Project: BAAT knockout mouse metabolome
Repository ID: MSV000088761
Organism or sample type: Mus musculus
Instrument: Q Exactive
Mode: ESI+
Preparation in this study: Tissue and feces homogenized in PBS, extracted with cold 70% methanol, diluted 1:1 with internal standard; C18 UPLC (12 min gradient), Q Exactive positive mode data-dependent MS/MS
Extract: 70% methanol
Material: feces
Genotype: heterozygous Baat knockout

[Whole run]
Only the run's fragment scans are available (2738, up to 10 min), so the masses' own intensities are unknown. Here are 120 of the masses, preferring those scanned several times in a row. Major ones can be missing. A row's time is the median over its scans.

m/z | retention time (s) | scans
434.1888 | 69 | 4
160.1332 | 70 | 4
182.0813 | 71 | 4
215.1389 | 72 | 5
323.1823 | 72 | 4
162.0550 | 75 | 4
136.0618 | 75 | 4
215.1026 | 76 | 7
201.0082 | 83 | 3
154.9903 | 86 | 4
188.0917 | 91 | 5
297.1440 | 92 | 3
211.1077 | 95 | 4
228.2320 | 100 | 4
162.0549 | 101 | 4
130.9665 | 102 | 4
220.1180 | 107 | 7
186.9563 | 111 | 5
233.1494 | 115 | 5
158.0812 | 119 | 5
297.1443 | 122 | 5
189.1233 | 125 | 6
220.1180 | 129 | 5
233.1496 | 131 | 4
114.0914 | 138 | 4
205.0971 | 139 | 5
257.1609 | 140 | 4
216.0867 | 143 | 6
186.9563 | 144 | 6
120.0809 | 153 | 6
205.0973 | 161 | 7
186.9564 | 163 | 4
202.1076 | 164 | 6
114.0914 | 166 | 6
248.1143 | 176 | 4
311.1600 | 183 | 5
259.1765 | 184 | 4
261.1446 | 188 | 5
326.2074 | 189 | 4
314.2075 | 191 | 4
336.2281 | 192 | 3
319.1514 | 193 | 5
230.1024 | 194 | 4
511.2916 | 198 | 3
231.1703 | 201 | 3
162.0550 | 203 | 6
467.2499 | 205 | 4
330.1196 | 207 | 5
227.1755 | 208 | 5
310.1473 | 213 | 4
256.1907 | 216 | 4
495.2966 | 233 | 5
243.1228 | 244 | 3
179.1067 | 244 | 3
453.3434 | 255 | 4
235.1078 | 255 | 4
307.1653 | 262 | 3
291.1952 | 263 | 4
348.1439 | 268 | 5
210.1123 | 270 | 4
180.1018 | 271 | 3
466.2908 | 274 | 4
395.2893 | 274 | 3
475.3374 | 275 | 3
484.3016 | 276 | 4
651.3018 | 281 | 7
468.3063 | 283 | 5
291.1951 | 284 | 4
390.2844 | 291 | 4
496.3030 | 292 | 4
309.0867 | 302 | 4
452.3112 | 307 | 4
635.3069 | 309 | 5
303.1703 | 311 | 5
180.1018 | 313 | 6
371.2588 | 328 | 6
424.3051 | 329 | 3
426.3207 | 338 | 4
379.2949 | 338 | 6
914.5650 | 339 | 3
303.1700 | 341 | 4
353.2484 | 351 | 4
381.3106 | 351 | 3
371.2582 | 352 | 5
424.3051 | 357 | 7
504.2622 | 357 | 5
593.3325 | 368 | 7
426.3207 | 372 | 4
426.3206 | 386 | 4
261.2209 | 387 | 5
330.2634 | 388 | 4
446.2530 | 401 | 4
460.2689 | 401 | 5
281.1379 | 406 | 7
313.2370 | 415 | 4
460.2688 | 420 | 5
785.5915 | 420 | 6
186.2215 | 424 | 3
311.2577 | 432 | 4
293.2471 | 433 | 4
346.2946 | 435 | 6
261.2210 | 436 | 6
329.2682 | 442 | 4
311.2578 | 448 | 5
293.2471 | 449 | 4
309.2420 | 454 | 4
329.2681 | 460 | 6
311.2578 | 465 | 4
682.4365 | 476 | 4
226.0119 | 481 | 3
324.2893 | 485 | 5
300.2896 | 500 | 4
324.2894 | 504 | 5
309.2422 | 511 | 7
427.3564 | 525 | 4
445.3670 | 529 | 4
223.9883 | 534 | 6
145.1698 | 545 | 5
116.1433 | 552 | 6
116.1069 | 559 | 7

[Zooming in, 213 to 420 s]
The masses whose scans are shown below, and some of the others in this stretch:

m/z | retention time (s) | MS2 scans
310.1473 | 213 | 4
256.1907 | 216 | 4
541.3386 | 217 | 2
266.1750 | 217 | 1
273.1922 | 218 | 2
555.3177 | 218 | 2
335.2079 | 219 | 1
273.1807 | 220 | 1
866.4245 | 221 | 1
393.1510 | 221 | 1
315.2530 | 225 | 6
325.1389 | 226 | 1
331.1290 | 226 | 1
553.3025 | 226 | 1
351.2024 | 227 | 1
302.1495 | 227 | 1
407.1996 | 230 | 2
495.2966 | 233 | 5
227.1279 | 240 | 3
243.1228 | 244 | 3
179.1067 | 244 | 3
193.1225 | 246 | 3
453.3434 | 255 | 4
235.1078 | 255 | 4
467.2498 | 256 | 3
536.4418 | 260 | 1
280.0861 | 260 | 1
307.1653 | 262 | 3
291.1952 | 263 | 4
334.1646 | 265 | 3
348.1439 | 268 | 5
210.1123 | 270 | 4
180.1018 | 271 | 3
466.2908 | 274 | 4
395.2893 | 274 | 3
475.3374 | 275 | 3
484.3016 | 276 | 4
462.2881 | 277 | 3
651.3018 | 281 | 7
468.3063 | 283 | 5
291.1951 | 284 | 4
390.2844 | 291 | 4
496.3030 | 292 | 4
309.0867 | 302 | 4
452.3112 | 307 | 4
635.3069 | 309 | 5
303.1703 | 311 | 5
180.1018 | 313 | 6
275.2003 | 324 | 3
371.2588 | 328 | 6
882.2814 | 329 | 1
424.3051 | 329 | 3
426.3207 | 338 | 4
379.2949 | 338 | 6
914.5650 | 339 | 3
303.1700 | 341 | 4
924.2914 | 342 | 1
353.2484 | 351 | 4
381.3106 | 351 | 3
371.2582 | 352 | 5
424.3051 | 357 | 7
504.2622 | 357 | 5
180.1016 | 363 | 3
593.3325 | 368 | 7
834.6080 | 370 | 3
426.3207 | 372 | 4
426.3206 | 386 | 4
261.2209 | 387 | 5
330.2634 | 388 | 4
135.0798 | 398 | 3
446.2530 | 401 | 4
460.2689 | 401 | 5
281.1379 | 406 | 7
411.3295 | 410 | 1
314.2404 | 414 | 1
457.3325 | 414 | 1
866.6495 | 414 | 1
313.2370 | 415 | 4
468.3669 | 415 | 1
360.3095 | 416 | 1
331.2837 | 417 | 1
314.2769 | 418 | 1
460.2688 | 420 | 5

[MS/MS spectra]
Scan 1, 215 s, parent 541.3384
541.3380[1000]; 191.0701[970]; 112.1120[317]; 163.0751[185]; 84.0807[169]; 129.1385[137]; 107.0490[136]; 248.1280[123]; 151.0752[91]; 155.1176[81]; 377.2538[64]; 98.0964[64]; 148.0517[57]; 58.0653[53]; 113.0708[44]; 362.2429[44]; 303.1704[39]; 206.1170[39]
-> C30H45N4O5+; most likely C30H44N4O5 as [M+H]+. No structure assigned. Confidence 0.89.
Fragment ions: m/z 58.0653 C3H8N+ | m/z 84.0807 C5H10N+ | m/z 98.0964 C6H12N+ | m/z 107.0490 C7H7O+ | m/z 112.1120 C7H14N+ | m/z 113.0708 C5H9N2O+ | m/z 129.1385 C7H17N2+ | m/z 151.0752 C9H11O2+ | m/z 155.1176 C8H15N2O+ | m/z 163.0751 C10H11O2+ | m/z 191.0701 C11H11O3+ | m/z 206.1170 C12H16NO2+ | m/z 248.1280 C14H18NO3+ | m/z 303.1704 C17H23N2O3+ | m/z 362.2429 C20H32N3O3+ (loss of C10H13NO2) | m/z 377.2538 C20H33N4O3+ (loss of C10H12O2) | m/z 541.3380 C30H45N4O5+ (precursor)

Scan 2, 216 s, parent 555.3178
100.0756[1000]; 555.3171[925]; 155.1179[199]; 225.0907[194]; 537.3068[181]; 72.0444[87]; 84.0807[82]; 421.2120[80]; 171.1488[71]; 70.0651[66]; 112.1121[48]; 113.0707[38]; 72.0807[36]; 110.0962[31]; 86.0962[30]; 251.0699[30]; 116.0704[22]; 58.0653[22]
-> Mass differences fit H2O to 537.3068. By mass alone: 171.1488 C9H19N2O+, 155.1179 C8H15N2O+, 100.0756 C5H10NO+, 84.0807 C5H10N+, 72.0444 C3H6NO+, 70.0651 C4H8N+. Tentative formulas, best first: C30H43N4O6+ 0.28. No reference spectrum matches.

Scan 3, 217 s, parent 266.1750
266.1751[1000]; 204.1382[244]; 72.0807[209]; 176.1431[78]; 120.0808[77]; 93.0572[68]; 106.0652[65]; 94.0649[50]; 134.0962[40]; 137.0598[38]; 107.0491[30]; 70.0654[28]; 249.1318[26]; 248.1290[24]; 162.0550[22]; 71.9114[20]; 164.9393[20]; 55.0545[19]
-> Tentative composition C15H24NO3+. Confidence 0.70.
Fragment ions: m/z 55.0545 C4H7+ | m/z 70.0654 C4H8N+ (loss of C11H16O3) | m/z 72.0807 C4H10N+ (loss of C11H14O3) | m/z 93.0572 C6H7N+• | m/z 94.0649 C6H8N+ (loss of C9H16O3) | m/z 106.0652 C7H8N+ (loss of C8H16O3) | m/z 107.0491 C7H7O+ (loss of C8H17NO2) | m/z 120.0808 C8H10N+ (loss of C7H14O3) | m/z 134.0962 C9H12N+ (loss of C6H12O3) | m/z 137.0598 C8H9O2+ (loss of C7H15NO) | m/z 176.1431 C12H18N+ (loss of C3H6O3) | m/z 204.1382 C13H18NO+ (loss of C2H6O2) | m/z 266.1751 C15H24NO3+ (precursor)

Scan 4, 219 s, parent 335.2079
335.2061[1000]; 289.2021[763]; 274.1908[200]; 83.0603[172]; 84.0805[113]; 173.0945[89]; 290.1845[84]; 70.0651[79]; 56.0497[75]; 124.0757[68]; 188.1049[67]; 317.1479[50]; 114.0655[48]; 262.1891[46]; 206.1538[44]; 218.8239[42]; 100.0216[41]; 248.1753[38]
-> Mass differences fit CH2O2 to 289.2021. Tentative formulas, best first: C17H27N4O3+ 0.64. If right, neutral C17H26N4O3, [M+H]+. Assuming C17H27N4O3+: fragment formulas: 289.2021 C16H25N4O+, 274.1908 C16H24N3O+, 248.1753 C14H22N3O+, 206.1538 C13H20NO+, 124.0757 C7H10NO+, 114.0655 C4H8N3O+, 84.0805 C5H10N+, 83.0603 C4H7N2+, 70.0651 C4H8N+, 56.0497 C3H6N+. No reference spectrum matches.

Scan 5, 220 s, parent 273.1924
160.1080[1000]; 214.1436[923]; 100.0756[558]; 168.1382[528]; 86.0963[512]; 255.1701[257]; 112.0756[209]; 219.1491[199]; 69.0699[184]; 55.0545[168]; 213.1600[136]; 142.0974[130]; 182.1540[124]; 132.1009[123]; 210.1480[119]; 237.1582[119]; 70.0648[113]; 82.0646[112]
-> Tentative formulas, best first: C12H25N4O3+ 0.75. If right, neutral C12H24N4O3, [M+H]+. Assuming C12H25N4O3+: assigned ions: 214.1436 C11H20NO3+, 213.1600 C11H21N2O2+, 182.1540 C11H20NO+, 168.1382 C10H18NO+, 160.1080 C6H14N3O2+, 142.0974 C6H12N3O+, 132.1009 C6H14NO2+, 112.0756 C6H10NO+, 100.0756 C5H10NO+, 86.0963 C5H12N+, 82.0646 C5H8N+, 70.0648 C4H8N+, 69.0699 C5H9+, 55.0545 C4H7+. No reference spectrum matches.

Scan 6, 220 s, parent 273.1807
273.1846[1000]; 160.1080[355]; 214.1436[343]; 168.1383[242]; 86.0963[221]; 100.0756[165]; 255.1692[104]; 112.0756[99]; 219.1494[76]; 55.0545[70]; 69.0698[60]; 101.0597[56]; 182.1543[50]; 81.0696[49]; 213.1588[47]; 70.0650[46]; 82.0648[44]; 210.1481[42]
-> Mass differences fit H2O to 255.1692, 3 H2O to 219.1494, C2H4O2 to 213.1588. By mass alone: 168.1383 C10H18NO+, 112.0756 C6H10NO+, 101.0597 C5H9O2+, 100.0756 C5H10NO+, 86.0963 C5H12N+, 82.0648 C5H8N+, 81.0696 C6H9+, 70.0650 C4H8N+, 69.0698 C5H9+, 55.0545 C4H7+. No formula scored well. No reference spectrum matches.

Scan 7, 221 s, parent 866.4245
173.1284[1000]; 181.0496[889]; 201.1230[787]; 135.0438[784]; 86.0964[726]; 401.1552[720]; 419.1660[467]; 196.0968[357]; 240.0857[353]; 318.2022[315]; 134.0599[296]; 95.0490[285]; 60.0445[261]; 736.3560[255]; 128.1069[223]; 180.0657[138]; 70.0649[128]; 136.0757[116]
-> By mass alone: 173.1284 C8H17N2O2+, 136.0757 C8H10NO+, 128.1069 C7H14NO+, 95.0490 C6H7O+, 86.0964 C5H12N+, 70.0649 C4H8N+, 60.0445 C2H6NO+. No formula scored well. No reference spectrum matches.

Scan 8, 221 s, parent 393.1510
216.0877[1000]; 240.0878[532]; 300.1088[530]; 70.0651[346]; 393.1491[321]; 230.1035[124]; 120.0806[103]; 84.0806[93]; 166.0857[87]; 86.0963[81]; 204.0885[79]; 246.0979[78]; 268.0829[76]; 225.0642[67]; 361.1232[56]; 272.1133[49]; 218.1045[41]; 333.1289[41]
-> [M+H]+ of C16H20N6O6; best candidate, uncertain: COC(=O)NC(C(=O)OC)C(O)Cc1c(C)nc2n(C)c3nc[nH]c3c(=O)n12. Confidence 0.67. Class: Carboxylic acids and derivatives.
Ranked candidates for C16H20N6O6 [M+H]+: COC(=O)NC(C(=O)OC)C(O)Cc1c(C)nc2n(C)c3nc[nH]c3c(=O)n12: 0.67 | something else: 0.33
Fragment ions: m/z 70.0651 C4H8N+ | m/z 84.0806 C5H10N+ | m/z 86.0963 C5H12N+ | m/z 120.0806 C8H10N+ | m/z 166.0857 C9H12NO2+ | m/z 204.0885 C9H10N5O+ (loss of C7H11NO5) | m/z 216.0877 C10H10N5O+ (loss of C6H11NO5) | m/z 230.1035 C11H12N5O+ (loss of C5H9NO5) | m/z 240.0878 C12H10N5O+ (loss of C4H11NO5) | m/z 268.0829 C13H10N5O2+ | m/z 300.1088 C14H14N5O3+ (loss of C2H7NO3) | m/z 393.1491 C16H21N6O6+ (precursor)

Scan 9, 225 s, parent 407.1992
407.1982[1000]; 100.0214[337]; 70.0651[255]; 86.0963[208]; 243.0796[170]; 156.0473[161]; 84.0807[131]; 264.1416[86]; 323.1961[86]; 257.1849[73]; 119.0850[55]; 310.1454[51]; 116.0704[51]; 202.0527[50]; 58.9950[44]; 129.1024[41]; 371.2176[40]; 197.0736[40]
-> Tentative formulas, best first: C21H31N2O4S+ 0.61. If right, neutral C21H30N2O4S, [M+H]+. Assuming C21H31N2O4S+: fragment formulas: 323.1961 C17H27N2O4+, 264.1416 C15H22NOS+, 257.1849 C13H25N2O3+, 243.0796 C10H15N2O3S+, 202.0527 C8H12NO3S+, 197.0736 C9H13N2OS+, 156.0473 C7H10NOS+, 129.1024 C6H13N2O+, 119.0850 C9H11+, 116.0704 C5H10NO2+, 100.0214 C4H6NS+, 86.0963 C5H12N+, 84.0807 C5H10N+, 70.0651 C4H8N+, 58.9950 C2H3S+. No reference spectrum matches.

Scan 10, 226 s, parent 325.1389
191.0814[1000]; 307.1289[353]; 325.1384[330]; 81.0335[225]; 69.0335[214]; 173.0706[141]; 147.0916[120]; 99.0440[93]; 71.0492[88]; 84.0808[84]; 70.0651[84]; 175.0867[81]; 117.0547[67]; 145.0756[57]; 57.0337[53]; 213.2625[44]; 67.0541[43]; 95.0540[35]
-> [M+H]+ of C15H20N2O6, probably Quinoxalinedione + 2Methyl +, Cc1cc2[nH]c(=O)c(=O)n(CC(O)C(O)C(O)CO)c2cc1C. Confidence 0.82. Class: Diazanaphthalenes.
Ranked candidates for C15H20N2O6 [M+H]+: Quinoxalinedione + 2Methyl +, Cc1cc2[nH]c(=O)c(=O)n(CC(O)C(O)C(O)CO)c2cc1C: 0.82 | something else: 0.18
Fragment ions: m/z 57.0337 C3H5O+ | m/z 67.0541 C5H7+ | m/z 69.0335 C4H5O+ | m/z 70.0651 C4H8N+ | m/z 71.0492 C4H7O+ | m/z 81.0335 C5H5O+ | m/z 84.0808 C5H10N+ | m/z 99.0440 C5H7O2+ | m/z 117.0547 C5H9O3+ | m/z 145.0756 C9H9N2+ (loss of C6H12O6) | m/z 147.0916 C9H11N2+ (loss of C6H10O6) | m/z 173.0706 C10H9N2O+ (loss of C5H12O5) | m/z 175.0867 C10H11N2O+ (loss of C5H10O5) | m/z 191.0814 C10H11N2O2+ (*n1c(=O)c(=O)[nH]c2cc(C)c(C)cc21) | m/z 307.1289 C15H19N2O5+ (loss of H2O) | m/z 325.1384 C15H21N2O6+ (precursor)

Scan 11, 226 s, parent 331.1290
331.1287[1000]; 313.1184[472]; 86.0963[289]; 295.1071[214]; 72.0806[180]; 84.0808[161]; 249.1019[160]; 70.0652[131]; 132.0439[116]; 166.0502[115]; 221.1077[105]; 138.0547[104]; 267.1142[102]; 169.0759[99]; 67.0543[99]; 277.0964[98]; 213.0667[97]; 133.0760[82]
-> Tentative composition C12H24N2NaO5S+. This ion alone may not settle the call. Confidence 0.90.
Fragment ions: m/z 67.0543 C5H7+ | m/z 70.0652 C4H8N+ | m/z 72.0806 C4H10N+ | m/z 84.0808 C5H10N+ | m/z 86.0963 C5H12N+ | m/z 132.0439 C8H6NO+ | m/z 133.0760 C8H9N2+ | m/z 138.0547 C7H8NO2+ | m/z 166.0502 C8H8NO3+ | m/z 213.0667 C7H14N2NaO2S+ (loss of C5H10O3) | m/z 221.1077 C10H18N2NaS+ (loss of C2H6O5) | m/z 267.1142 C11H20N2NaO2S+ (loss of CH2O2 + H2O) | m/z 313.1184 C12H22N2NaO4S+ (loss of H2O) | m/z 331.1287 C12H24N2NaO5S+ (precursor)

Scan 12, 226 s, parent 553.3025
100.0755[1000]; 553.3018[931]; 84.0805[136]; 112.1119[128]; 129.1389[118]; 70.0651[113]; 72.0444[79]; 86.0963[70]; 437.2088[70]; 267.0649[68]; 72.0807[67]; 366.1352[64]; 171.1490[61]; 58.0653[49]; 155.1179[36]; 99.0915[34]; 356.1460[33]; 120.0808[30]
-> By mass alone: 171.1490 C9H19N2O+, 129.1389 C7H17N2+, 112.1119 C7H14N+, 100.0755 C5H10NO+, 86.0963 C5H12N+, 84.0805 C5H10N+, 72.0807 C4H10N+, 72.0444 C3H6NO+, 70.0651 C4H8N+. No formula scored well. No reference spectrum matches.

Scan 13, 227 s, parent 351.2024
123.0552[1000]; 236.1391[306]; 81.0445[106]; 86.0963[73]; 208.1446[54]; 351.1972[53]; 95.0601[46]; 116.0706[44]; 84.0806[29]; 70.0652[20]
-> C17H27N4O4+; most likely C17H26N4O4 as [M+H]+. No structure assigned. Confidence 0.79. Class: Carboxylic acids and derivatives.
Fragment ions: m/z 81.0445 C4H5N2+ | m/z 86.0963 C5H12N+ | m/z 95.0601 C5H7N2+ | m/z 116.0706 C5H10NO2+ | m/z 123.0552 C6H7N2O+ | m/z 208.1446 C11H18N3O+ (loss of C6H9NO3) | m/z 236.1391 C12H18N3O2+ (loss of C5H9NO2)

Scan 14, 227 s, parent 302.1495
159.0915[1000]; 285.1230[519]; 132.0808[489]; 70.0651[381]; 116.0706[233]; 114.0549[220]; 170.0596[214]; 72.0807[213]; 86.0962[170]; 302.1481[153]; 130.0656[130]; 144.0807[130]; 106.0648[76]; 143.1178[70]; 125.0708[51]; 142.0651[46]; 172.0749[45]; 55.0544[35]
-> Likely trp-pro, NC(Cc1c[nH]c2ccccc12)C(=O)N1CCCC1C(=O)O or a close isomer (C16H19N3O3, [M+H]+). Confidence 0.80. Class: Carboxylic acids and derivatives.
Fragment ions: m/z 70.0651 C4H8N+ | m/z 72.0807 C4H10N+ | m/z 86.0962 C5H12N+ | m/z 106.0648 C7H8N+ (loss of C9H12N2O3) | m/z 114.0549 C5H8NO2+ (loss of C11H12N2O) | m/z 116.0706 C5H10NO2+ (loss of C11H10N2O) | m/z 125.0708 C6H9N2O+ (loss of C10H11NO2) | m/z 130.0656 C9H8N+ (loss of C7H12N2O3) | m/z 132.0808 C9H10N+ (loss of C7H10N2O3) | m/z 142.0651 C10H8N+ (loss of C6H12N2O3) | m/z 143.1178 C7H15N2O+ (loss of C9H5NO2) | m/z 144.0807 C10H10N+ (loss of C6H10N2O3) | m/z 159.0915 C10H11N2+ (loss of C6H9NO3) | m/z 170.0596 C11H8NO+ (loss of C5H12N2O2) | m/z 172.0749 C11H10NO+ (loss of C5H10N2O2) | m/z 285.1230 C16H17N2O3+ (loss of NH3) | m/z 302.1481 C16H20N3O3+ (precursor)

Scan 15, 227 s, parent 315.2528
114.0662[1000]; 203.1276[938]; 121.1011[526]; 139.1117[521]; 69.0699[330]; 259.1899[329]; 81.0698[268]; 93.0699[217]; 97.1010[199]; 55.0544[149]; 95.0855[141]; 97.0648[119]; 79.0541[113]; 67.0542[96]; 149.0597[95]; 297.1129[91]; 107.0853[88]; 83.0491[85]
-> [M+H]+ of C18H34O4, probably Dibutyl sebacate, CCCCOC(=O)CCCCCCCCC(=O)OCCCC. Confidence 0.89. Class: Fatty Acyls.
Ranked candidates for C18H34O4 [M+H]+: Dibutyl sebacate, CCCCOC(=O)CCCCCCCCC(=O)OCCCC: 0.89 | something else: 0.11
Fragment ions: m/z 55.0544 C4H7+ | m/z 67.0542 C5H7+ | m/z 69.0699 C5H9+ | m/z 79.0541 C6H7+ | m/z 81.0698 C6H9+ | m/z 83.0491 C5H7O+ | m/z 93.0699 C7H9+ | m/z 95.0855 C7H11+ | m/z 97.0648 C6H9O+ | m/z 97.1010 C7H13+ | m/z 107.0853 C8H11+ | m/z 121.1011 C9H13+ | m/z 139.1117 C9H15O+ (loss of C9H20O3) | m/z 203.1276 C10H19O4+ (loss of C8H16) | m/z 259.1899 C14H27O4+ (*OC(=O)CCCCCCCCC(=O)OCCCC)

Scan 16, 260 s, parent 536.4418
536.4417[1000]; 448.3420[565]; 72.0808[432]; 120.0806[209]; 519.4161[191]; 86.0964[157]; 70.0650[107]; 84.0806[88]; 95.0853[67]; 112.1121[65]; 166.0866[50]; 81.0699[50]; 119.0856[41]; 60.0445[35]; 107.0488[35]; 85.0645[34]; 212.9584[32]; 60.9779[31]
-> Composition C31H58N3O4+; not identified further. Confidence 0.99.
Fragment ions: m/z 60.0445 C2H6NO+ | m/z 70.0650 C4H8N+ | m/z 72.0808 C4H10N+ | m/z 81.0699 C6H9+ | m/z 84.0806 C5H10N+ | m/z 85.0645 C5H9O+ | m/z 86.0964 C5H12N+ | m/z 95.0853 C7H11+ | m/z 107.0488 C7H7O+ | m/z 112.1121 C7H14N+ | m/z 119.0856 C9H11+ | m/z 120.0806 C8H10N+ | m/z 166.0866 C9H12NO2+ | m/z 448.3420 C27H46NO4+ (loss of C4H12N2) | m/z 519.4161 C31H55N2O4+ (loss of NH3) | m/z 536.4417 C31H58N3O4+ (precursor)

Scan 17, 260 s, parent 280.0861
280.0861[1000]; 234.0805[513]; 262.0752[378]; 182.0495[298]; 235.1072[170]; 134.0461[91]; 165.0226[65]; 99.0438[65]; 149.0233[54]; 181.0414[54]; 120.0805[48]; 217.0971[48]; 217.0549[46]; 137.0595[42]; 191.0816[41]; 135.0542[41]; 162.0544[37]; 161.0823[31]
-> C11H14N5O2S+; most likely C11H13N5O2S as [M+H]+. No structure assigned. Confidence 0.95. Class: Imidazopyrimidines.
Ranked candidates for C11H13N5O2S [M+H]+: CSc1nc(NCC=C(C)C(=O)O)c2[nH]cnc2n1 (in silico): 0.22 | something else: 0.78
Fragment ions: m/z 99.0438 C5H7O2+ (loss of C6H7N5S) | m/z 120.0805 C8H10N+ (loss of C3H4N4O2S) | m/z 134.0461 C5H4N5+ (loss of C6H10O2S) | m/z 137.0595 C8H9O2+ (loss of C3H5N5S) | m/z 161.0823 C8H9N4+ (loss of C3H5NO2S) | m/z 162.0544 C9H8NO2+ (loss of C2H6N4S) | m/z 165.0226 C6H5N4S+ (loss of C5H9NO2) | m/z 181.0414 C6H7N5S+• | m/z 182.0495 C6H8N5S+ (loss of C5H6O2) | m/z 191.0816 C10H11N2O2+ (loss of CH3N3S) | m/z 217.0549 C10H9N4S+ (loss of CH5NO2) | m/z 234.0805 C10H12N5S+ (loss of CH2O2) | m/z 262.0752 C11H12N5OS+ (loss of H2O) | m/z 280.0861 C11H14N5O2S+ (precursor)

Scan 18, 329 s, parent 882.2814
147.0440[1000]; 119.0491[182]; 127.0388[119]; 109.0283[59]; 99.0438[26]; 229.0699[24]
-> C43H48NO19+; most likely C43H44O19 as [M+NH4]+. No structure assigned. Confidence 0.99.
Ranked candidates for C43H44O19 [M+NH4]+: CC(=O)OCC1OC(OC2(COC(=O)C=Cc3ccc(O)cc3)OC(COC(=O)C=Cc3ccc(O)cc3)C(O)C2OC(=O)C=Cc2ccc(O)cc2)C(OC(C)=O)C(O)C1O (in silico): 0.07 | CC(=O)OCC1OC(OC2(COC(=O)C=Cc3ccc(O)cc3)OC(COC(=O)C=Cc3ccc(O)cc3)C(O)C2OC(=O)C=Cc2ccc(O)cc2)C(O)C(OC(C)=O)C1O (in silico): 0.05 | CC(=O)OCC1(OC2OC(CO)C(OC(C)=O)C(O)C2OC(=O)C=Cc2ccc(O)cc2)OC(COC(=O)C=Cc2ccc(O)cc2)C(O)C1OC(=O)C=Cc1ccc(O)cc1: 0.05 | something else: 0.83
Fragment ions: m/z 109.0283 C6H5O2+ | m/z 119.0491 C8H7O+ | m/z 127.0388 C6H7O3+ | m/z 147.0440 C9H7O2+

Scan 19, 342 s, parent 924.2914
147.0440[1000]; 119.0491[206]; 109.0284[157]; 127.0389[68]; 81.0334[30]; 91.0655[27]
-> C45H50NO20+; most likely C45H46O20 as [M+NH4]+. No structure assigned. Confidence 0.96. Class: Carboxylic acids and derivatives.
Ranked candidates for C45H46O20 [M+NH4]+: CC(=O)OCC1OC(OC2(COC(=O)C=Cc3ccc(O)cc3)OC(COC(=O)C=Cc3ccc(O)cc3)C(O)C2OC(=O)C=Cc2ccc(O)cc2)C(OC(C)=O)C(O)C1OC(C)=O (in silico): 0.20 | something else: 0.80
Fragment ions: m/z 109.0284 C6H5O2+ | m/z 119.0491 C8H7O+ | m/z 127.0389 C6H7O3+ | m/z 147.0440 C9H7O2+

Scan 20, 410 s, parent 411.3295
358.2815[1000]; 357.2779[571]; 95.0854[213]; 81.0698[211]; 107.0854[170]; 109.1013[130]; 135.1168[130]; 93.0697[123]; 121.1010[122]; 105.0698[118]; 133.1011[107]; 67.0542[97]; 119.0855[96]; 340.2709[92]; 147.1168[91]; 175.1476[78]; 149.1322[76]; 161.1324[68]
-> By mass alone: 161.1324 C12H17+, 149.1322 C11H17+, 147.1168 C11H15+, 135.1168 C10H15+, 133.1011 C10H13+, 121.1010 C9H13+, 119.0855 C9H11+, 109.1013 C8H13+, 107.0854 C8H11+, 105.0698 C8H9+, 95.0854 C7H11+, 93.0697 C7H9+, 81.0698 C6H9+, 67.0542 C5H7+. No formula scored well. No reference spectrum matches.

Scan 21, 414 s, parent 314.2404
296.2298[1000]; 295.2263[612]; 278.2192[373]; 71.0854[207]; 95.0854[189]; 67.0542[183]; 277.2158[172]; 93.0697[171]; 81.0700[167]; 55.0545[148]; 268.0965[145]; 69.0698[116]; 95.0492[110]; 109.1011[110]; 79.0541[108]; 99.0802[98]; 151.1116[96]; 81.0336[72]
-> C18H33O4+; most likely C18H32O4 as [M+H]+. No structure assigned. The selected precursor is its M+1 isotope peak. Confidence 0.85.

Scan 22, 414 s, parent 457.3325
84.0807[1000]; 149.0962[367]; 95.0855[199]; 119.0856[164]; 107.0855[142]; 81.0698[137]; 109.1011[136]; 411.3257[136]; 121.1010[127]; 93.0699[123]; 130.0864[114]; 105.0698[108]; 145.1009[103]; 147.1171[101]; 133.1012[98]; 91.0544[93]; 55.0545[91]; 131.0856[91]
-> By mass alone: 149.0962 C10H13O+, 147.1171 C11H15+, 145.1009 C11H13+, 133.1012 C10H13+, 131.0856 C10H11+, 130.0864 C6H12NO2+, 121.1010 C9H13+, 119.0856 C9H11+, 109.1011 C8H13+, 107.0855 C8H11+, 105.0698 C8H9+, 95.0855 C7H11+, 93.0699 C7H9+, 91.0544 C7H7+, 84.0807 C5H10N+, 81.0698 C6H9+, 55.0545 C4H7+. No formula scored well. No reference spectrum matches.

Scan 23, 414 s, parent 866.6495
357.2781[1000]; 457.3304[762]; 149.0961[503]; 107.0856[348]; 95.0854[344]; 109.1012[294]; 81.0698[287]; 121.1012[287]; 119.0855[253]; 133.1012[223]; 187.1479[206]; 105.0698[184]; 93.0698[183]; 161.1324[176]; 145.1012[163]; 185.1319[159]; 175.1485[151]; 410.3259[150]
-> By mass alone: 161.1324 C12H17+, 149.0961 C10H13O+, 145.1012 C11H13+, 133.1012 C10H13+, 121.1012 C9H13+, 119.0855 C9H11+, 109.1012 C8H13+, 107.0856 C8H11+, 105.0698 C8H9+, 95.0854 C7H11+, 93.0698 C7H9+, 81.0698 C6H9+. No formula scored well. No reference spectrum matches.

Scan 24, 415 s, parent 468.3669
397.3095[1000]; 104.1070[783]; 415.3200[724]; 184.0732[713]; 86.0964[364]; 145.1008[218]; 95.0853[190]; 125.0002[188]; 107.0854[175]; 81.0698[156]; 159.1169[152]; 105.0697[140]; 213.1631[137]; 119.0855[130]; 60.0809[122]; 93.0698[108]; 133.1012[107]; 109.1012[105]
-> Tentative formulas, best first: C27H50NO5+ 0.74. Assuming C27H50NO5+: fragments: 415.3200 C27H43O3+, 397.3095 C27H41O2+, 213.1631 C16H21+, 159.1169 C12H15+, 145.1008 C11H13+, 133.1012 C10H13+, 119.0855 C9H11+, 109.1012 C8H13+, 107.0854 C8H11+, 105.0697 C8H9+, 95.0853 C7H11+, 93.0698 C7H9+, 81.0698 C6H9+. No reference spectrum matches.

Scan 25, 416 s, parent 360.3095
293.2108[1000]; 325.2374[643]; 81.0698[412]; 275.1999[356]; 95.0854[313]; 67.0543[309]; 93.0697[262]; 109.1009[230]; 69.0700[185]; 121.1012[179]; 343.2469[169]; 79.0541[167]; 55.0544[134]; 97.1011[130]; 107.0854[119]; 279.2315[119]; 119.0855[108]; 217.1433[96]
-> By mass alone: 121.1012 C9H13+, 119.0855 C9H11+, 109.1009 C8H13+, 107.0854 C8H11+, 97.1011 C7H13+, 95.0854 C7H11+, 93.0697 C7H9+, 81.0698 C6H9+, 79.0541 C6H7+, 69.0700 C5H9+, 67.0543 C5H7+, 55.0544 C4H7+. No formula scored well. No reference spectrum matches.

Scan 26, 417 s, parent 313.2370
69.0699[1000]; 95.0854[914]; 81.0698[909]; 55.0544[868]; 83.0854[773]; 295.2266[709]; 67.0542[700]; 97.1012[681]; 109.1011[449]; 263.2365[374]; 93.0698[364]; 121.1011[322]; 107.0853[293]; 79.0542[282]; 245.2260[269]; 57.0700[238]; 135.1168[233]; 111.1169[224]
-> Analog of FA 16:1; mass difference +58.0055, +C2H2O2. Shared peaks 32, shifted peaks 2. Formula C18H32O4, [M+H]+. Treat the relationship as a lead only.
Fragment ions: m/z 55.0544 C4H7+ | m/z 57.0700 C4H9+ | m/z 67.0542 C5H7+ | m/z 69.0699 C5H9+ | m/z 79.0542 C6H7+ | m/z 81.0698 C6H9+ | m/z 83.0854 C6H11+ | m/z 93.0698 C7H9+ | m/z 95.0854 C7H11+ | m/z 97.1012 C7H13+ | m/z 107.0853 C8H11+ | m/z 109.1011 C8H13+ | m/z 111.1169 C8H15+ | m/z 121.1011 C9H13+ (loss of C9H20O4) | m/z 135.1168 C10H15+ (loss of C8H18O4) | m/z 295.2266 C18H31O3+ (loss of H2O)

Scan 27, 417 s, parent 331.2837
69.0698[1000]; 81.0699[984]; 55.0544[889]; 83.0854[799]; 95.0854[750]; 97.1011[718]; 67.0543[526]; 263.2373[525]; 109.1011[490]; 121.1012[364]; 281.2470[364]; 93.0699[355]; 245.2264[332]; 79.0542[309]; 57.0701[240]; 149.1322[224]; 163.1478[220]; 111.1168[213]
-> C19H39O4+; most likely C19H38O4 as [M+H]+. No structure assigned. Confidence 0.99. Class: Fatty Acyls.
Ranked candidates for C19H38O4 [M+H]+: methyl 9,18-dihydroxyoctadecanoate, COC(=O)CCCCCCCC(O)CCCCCCCCCO: 0.18 | methyl 10,18-dihydroxyoctadecanoate, COC(=O)CCCCCCCCC(O)CCCCCCCCO: 0.16 | methyl 9,10-dihydroxyoctadecanoate, CCCCCCCCC(O)C(O)CCCCCCCC(=O)OC: 0.04 | something else: 0.62
Fragment ions: m/z 55.0544 C4H7+ | m/z 57.0701 C4H9+ | m/z 67.0543 C5H7+ | m/z 69.0698 C5H9+ | m/z 79.0542 C6H7+ | m/z 81.0699 C6H9+ | m/z 83.0854 C6H11+ | m/z 93.0699 C7H9+ | m/z 95.0854 C7H11+ | m/z 97.1011 C7H13+ | m/z 109.1011 C8H13+ | m/z 111.1168 C8H15+ | m/z 121.1012 C9H13+ | m/z 149.1322 C11H17+ | m/z 163.1478 C12H19+ | m/z 245.2264 C18H29+ | m/z 263.2373 C18H31O+ | m/z 281.2470 C18H33O2+

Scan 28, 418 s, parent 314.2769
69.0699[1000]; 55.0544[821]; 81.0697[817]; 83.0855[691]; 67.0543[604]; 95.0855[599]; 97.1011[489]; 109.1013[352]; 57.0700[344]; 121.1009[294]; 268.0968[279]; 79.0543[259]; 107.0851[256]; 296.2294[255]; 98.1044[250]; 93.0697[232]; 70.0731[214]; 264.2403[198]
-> C19H37O3+; most likely C19H36O3 as [M+H]+. No structure assigned. Confidence 0.92. Class: Fatty Acyls. The selected precursor is its M+1 isotope peak.

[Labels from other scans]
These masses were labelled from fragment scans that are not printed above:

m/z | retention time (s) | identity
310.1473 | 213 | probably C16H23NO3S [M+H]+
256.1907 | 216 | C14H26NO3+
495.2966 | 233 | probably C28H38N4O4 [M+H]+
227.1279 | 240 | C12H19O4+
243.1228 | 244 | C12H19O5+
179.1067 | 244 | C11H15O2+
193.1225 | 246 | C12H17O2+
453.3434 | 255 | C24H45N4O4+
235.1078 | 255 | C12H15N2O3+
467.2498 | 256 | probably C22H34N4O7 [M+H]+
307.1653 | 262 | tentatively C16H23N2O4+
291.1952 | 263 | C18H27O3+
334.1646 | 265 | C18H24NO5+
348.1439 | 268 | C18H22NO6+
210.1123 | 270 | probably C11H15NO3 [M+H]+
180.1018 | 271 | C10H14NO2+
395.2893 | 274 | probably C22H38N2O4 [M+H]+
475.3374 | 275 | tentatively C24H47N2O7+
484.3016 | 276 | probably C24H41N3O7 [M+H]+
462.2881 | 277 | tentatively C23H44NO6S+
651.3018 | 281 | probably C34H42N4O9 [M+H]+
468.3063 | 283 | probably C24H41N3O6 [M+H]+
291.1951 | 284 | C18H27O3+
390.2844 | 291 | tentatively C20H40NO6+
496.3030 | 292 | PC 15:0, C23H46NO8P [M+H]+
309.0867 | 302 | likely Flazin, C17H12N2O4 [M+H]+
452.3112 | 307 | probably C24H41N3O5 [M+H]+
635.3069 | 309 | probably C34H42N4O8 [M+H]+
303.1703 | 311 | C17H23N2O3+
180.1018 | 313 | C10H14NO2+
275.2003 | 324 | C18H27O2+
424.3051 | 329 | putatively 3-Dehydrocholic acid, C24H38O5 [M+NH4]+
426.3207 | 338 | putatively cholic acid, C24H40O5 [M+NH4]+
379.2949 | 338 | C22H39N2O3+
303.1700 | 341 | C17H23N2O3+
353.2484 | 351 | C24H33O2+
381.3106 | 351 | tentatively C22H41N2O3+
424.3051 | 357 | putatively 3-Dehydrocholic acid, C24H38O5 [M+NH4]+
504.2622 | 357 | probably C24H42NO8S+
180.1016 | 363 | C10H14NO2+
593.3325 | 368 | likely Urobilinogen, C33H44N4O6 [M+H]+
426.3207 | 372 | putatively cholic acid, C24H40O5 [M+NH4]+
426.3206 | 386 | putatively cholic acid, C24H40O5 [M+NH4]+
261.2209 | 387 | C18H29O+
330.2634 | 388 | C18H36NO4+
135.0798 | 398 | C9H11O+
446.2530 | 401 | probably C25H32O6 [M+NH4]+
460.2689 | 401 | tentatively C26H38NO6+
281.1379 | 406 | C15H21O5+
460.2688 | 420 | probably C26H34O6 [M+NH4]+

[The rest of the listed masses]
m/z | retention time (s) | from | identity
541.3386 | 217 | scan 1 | probably C30H44N4O5 [M+H]+
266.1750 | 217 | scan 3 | tentatively C15H24NO3+
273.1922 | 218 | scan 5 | unknown
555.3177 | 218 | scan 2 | unknown
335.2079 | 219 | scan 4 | unknown
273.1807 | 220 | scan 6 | unknown
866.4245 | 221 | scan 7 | unknown
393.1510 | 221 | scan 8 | tentatively COC(=O)NC(C(=O)OC)C(O)Cc1c(C)nc2n(C)c3nc[nH]c3c(=O)n12, C16H20N6O6 [M+H]+
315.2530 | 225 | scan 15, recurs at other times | likely Dibutyl sebacate, C18H34O4 [M+H]+, usually a lab contaminant (perhaps background, or a peak's tail)
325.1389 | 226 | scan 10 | likely Quinoxalinedione + 2Methyl +, C15H20N2O6 [M+H]+
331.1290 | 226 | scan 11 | tentatively C12H24N2NaO5S+
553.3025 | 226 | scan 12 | unknown
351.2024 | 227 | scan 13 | probably C17H26N4O4 [M+H]+
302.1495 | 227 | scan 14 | likely trp-pro or an isomer, C16H19N3O3 [M+H]+
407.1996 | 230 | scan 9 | unknown
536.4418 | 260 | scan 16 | C31H58N3O4+
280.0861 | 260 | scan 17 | probably C11H13N5O2S [M+H]+
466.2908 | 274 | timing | probably [M+H-H2O]+ of the molecule that gives 484.3016 (C24H41N3O7)
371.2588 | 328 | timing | probably [M+H-2H2O]+ of the molecule that gives 424.3051 (putatively 3-Dehydrocholic acid)
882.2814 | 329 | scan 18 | probably C43H44O19 [M+NH4]+
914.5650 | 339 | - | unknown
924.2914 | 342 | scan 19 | probably C45H46O20 [M+NH4]+
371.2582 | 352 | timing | probably [M+H-2H2O]+ of the molecule that gives 424.3051 (putatively 3-Dehydrocholic acid)
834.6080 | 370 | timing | probably [2M+NH4]+ of the molecule that gives 426.3207 (putatively cholic acid)
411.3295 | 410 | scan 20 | unknown
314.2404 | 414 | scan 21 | perhaps an isotope peak of C18H33O4+
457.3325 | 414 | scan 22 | unknown
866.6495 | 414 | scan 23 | unknown
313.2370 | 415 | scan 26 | probably C18H32O4 [M+H]+
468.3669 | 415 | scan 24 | unknown
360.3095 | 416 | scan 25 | unknown
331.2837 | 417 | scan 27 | probably C19H38O4 [M+H]+
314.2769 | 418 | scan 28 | perhaps an isotope peak of C19H37O3+

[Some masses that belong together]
- At 276 s, 2 masses probably come from one molecule, C24H41N3O7: 484.3016 [M+H]+ and 466.2908 [M+H-H2O]+.
- At 329 s, 2 masses probably come from one molecule, putatively 3-Dehydrocholic acid (C24H38O5): 424.3051 [M+NH4]+ and 371.2588 [M+H-2H2O]+.
- At 357 s, 2 masses probably come from one molecule, putatively 3-Dehydrocholic acid (C24H38O5): 424.3051 [M+NH4]+ and 371.2582 [M+H-2H2O]+.
- At 372 s, 2 masses probably come from one molecule, putatively cholic acid (C24H40O5): 426.3207 [M+NH4]+ and 834.6080 [2M+NH4]+.